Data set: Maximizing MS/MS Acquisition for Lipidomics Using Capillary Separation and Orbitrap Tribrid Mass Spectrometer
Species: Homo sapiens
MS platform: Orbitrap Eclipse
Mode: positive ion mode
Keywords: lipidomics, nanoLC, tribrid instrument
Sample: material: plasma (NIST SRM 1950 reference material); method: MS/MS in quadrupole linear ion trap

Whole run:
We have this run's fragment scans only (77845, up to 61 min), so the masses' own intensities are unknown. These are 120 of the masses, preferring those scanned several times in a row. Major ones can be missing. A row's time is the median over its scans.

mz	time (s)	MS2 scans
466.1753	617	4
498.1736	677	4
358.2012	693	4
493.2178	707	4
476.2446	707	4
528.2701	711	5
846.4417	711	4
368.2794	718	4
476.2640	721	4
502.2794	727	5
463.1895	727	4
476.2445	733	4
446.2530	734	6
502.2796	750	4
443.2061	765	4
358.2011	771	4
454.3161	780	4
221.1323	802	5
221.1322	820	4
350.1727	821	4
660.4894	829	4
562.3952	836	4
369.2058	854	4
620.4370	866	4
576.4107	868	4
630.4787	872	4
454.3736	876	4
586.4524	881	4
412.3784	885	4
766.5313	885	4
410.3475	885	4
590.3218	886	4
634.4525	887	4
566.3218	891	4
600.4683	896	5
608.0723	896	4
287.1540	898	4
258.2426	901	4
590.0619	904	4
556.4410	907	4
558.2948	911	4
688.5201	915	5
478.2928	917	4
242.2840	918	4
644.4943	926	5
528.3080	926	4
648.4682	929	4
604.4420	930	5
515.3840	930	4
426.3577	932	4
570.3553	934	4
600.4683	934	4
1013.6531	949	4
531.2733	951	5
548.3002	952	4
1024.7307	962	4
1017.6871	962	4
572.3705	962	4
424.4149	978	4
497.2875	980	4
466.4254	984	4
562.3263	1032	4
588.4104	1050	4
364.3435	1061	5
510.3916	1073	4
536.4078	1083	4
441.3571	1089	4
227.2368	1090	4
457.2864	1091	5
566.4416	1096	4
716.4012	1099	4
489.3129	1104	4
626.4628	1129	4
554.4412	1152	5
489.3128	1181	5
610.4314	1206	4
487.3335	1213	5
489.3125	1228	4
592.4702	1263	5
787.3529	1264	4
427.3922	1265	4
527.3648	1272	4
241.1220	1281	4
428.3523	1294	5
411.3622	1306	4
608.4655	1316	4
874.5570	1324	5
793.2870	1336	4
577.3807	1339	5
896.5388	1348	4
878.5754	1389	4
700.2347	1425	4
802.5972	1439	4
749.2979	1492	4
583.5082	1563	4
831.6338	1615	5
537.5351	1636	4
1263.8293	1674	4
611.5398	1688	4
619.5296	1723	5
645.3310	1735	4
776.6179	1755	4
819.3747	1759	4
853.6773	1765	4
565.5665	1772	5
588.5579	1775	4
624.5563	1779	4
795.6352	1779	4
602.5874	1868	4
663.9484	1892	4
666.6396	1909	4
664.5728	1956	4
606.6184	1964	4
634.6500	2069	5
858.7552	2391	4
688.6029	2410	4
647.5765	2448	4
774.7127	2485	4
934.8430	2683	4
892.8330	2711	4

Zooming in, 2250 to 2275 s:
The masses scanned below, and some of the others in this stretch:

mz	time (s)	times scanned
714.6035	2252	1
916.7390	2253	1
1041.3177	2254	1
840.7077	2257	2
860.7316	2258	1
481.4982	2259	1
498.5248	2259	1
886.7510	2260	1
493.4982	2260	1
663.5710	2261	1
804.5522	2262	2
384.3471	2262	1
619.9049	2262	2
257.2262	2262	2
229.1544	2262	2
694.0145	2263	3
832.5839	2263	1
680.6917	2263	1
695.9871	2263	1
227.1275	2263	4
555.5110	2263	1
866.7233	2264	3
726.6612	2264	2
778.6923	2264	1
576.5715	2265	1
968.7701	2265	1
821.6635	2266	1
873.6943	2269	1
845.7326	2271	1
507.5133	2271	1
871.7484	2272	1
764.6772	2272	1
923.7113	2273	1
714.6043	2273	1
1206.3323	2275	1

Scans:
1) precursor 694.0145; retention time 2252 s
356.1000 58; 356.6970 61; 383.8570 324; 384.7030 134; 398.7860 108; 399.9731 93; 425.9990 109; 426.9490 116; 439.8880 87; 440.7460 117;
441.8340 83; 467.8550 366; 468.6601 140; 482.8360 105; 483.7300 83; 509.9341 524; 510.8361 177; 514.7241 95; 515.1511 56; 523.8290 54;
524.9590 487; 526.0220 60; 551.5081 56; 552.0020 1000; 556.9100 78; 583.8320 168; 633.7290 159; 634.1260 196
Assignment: Likely inorganic or metal-containing ion. Estimated probability 0.65.

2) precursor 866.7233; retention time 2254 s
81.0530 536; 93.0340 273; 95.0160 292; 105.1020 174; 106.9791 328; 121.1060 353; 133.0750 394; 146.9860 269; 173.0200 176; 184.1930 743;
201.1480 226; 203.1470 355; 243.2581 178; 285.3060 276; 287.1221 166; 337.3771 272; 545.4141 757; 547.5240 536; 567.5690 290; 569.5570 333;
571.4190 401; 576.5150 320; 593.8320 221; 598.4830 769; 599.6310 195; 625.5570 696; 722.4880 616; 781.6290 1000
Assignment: Fragment formulas: 781.6290 C50H85O6+, 598.4830 C38H64NO4+. The ion is C55H96NO6+. Much of the strong signal is not assigned to this ion.

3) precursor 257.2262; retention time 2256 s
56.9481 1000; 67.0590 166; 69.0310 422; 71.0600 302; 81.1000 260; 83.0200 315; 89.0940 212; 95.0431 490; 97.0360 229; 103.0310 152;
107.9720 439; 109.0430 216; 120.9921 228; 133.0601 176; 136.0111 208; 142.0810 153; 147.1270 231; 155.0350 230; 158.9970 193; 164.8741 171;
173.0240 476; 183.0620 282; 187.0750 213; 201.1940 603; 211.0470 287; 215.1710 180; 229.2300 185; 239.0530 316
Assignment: Losses from the precursor: CO to 229.2300.

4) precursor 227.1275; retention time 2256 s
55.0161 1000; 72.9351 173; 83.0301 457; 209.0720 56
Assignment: The ion is C12H19O4+. A better scan would help confirm this. Much of the strong signal is not assigned to this ion.

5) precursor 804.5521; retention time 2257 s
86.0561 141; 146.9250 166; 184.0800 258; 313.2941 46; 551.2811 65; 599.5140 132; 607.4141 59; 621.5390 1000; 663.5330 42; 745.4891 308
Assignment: C44H80NNaO8P+; most likely C44H80NO8P as [M+Na]+. No structure assigned. A better scan would help confirm this. Estimated probability 0.86.

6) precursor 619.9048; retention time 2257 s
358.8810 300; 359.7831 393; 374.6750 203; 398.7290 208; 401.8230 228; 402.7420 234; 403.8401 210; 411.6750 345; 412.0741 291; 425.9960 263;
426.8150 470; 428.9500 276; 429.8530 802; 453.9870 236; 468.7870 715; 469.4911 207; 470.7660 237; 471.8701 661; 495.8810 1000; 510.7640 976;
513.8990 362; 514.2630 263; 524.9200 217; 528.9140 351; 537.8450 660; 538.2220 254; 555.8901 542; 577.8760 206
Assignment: Likely inorganic or metal-containing ion. Estimated probability 0.65.

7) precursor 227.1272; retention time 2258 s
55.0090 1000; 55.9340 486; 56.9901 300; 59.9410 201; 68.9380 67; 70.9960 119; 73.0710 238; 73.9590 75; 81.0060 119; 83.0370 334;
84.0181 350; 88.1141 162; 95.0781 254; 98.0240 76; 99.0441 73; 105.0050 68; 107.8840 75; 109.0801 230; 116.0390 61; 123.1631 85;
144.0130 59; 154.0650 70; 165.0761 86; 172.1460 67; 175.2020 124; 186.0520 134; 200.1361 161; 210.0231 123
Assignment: Best ion formula, uncertain: C12H19O4+. A better scan would help confirm this. Much of the strong signal is not assigned to this ion.

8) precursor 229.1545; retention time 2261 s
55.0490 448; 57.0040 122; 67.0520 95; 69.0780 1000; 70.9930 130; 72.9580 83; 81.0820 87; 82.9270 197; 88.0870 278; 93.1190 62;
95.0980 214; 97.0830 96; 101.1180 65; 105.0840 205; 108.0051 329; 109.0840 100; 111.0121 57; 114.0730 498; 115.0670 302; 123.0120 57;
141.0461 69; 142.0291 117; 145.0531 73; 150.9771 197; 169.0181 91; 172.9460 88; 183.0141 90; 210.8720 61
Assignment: Best ion formula, uncertain: C11H21N2O3+. A better scan would help confirm this.

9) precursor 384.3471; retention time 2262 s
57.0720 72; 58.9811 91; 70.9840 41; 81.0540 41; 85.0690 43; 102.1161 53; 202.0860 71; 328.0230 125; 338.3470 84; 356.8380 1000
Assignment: Best ion formula, uncertain: C23H46NO3+. Much of the strong signal is not assigned to this ion.

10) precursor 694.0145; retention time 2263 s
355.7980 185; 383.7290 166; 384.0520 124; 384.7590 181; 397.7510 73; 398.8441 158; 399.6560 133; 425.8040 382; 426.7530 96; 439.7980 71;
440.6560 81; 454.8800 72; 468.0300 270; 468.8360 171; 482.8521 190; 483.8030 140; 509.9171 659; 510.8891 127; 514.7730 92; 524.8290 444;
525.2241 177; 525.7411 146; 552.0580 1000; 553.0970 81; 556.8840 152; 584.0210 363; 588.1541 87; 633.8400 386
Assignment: Likely inorganic or metal-containing ion. Estimated probability 0.65.

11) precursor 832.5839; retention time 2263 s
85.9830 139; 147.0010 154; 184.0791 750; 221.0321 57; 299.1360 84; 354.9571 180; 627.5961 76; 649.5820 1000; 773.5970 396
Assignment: The ion is C46H84NNaO8P+. A better scan would help confirm this.

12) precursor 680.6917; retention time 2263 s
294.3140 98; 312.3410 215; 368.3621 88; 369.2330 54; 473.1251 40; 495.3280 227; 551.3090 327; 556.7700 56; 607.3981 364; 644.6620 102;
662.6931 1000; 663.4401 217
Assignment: Best ion formula, uncertain: C44H90NO3+. Much of the strong signal is not assigned to this ion.

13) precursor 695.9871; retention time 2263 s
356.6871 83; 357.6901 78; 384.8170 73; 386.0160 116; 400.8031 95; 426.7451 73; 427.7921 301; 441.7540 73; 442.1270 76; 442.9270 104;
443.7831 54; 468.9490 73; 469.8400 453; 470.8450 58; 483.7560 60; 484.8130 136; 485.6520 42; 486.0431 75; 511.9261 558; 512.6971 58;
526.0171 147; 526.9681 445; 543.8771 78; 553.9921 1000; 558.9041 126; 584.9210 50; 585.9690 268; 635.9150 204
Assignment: Likely inorganic or metal-containing ion. Estimated probability 0.65.

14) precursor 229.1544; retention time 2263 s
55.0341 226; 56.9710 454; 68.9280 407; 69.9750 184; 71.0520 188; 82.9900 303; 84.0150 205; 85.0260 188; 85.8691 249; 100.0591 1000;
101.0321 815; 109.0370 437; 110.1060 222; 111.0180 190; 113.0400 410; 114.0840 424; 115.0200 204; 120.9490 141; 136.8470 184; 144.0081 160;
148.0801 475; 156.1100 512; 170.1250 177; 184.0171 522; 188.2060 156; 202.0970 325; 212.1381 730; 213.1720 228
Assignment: Best ion formula, uncertain: C11H21N2O3+. A better scan would help confirm this. Much of the strong signal is not assigned to this ion.

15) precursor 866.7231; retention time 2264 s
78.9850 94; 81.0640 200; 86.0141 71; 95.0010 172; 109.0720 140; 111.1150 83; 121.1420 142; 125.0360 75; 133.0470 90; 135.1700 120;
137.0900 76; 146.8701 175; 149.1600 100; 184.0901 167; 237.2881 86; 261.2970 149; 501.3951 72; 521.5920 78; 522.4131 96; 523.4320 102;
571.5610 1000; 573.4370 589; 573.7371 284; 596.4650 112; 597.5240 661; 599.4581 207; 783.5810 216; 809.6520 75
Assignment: Fragments: 597.5240 C40H69O3+, 596.4650 C38H62NO4+, 522.4131 C31H56NO5+. Best ion formula, uncertain: C55H96NO6+.

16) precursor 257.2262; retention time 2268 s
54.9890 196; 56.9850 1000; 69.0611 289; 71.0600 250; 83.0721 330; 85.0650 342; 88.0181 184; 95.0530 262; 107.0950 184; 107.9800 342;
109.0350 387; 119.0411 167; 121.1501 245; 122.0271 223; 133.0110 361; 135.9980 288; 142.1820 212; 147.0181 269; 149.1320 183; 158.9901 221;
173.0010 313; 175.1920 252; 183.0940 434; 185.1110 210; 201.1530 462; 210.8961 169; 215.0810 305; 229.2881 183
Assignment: No confident match or formula.

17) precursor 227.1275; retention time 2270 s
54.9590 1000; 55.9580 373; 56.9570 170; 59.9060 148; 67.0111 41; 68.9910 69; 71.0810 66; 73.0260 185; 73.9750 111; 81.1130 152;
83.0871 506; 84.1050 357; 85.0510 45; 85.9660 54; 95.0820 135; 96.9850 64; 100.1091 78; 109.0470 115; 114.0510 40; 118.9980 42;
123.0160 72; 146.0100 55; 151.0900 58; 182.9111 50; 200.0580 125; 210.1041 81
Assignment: The ion is C12H19O4+. A better scan would help confirm this. Much of the strong signal is not assigned to this ion.

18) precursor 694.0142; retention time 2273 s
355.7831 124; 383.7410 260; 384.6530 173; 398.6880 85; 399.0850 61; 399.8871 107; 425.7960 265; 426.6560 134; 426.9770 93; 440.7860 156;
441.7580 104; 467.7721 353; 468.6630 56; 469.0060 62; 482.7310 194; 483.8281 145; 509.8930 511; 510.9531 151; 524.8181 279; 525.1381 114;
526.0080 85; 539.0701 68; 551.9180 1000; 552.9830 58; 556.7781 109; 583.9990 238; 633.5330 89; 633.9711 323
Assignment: Likely inorganic or metal-containing ion. Estimated probability 0.65.

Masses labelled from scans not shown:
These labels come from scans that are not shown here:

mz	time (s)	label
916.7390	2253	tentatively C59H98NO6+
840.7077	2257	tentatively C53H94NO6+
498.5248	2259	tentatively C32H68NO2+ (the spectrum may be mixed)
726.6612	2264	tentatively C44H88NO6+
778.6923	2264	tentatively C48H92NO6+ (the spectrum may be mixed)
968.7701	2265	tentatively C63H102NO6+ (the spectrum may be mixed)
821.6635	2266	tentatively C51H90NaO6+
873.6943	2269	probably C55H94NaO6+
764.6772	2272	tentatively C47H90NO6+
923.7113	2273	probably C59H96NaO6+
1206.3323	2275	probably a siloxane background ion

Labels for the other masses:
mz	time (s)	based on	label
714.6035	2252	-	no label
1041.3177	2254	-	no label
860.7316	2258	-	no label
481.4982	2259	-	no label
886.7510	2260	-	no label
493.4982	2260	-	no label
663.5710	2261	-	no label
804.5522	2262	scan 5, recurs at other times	probably C44H80NO8P [M+Na]+ (perhaps background, or a peak's tail)
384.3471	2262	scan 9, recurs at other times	tentatively C23H46NO3+ (the spectrum may be mixed) (perhaps background, or a peak's tail)
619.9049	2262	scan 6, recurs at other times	probably an inorganic or metal-containing ion (perhaps background, or a peak's tail)
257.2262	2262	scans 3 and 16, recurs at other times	no label (perhaps background, or a peak's tail)
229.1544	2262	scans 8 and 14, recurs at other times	tentatively C11H21N2O3+ (perhaps background, or a peak's tail)
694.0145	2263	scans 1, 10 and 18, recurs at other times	probably an inorganic or metal-containing ion (perhaps background, or a peak's tail)
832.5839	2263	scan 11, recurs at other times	probably C46H84NNaO8P+ (perhaps background, or a peak's tail)
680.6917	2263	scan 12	tentatively C44H90NO3+ (the spectrum may be mixed)
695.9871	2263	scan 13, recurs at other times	probably an inorganic or metal-containing ion (perhaps background, or a peak's tail)
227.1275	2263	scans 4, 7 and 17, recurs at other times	probably C12H19O4+ (the spectrum may be mixed) (perhaps background, or a peak's tail)
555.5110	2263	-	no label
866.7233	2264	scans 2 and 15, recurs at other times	probably C55H96NO6+ (the spectrum may be mixed) (perhaps background, or a peak's tail)
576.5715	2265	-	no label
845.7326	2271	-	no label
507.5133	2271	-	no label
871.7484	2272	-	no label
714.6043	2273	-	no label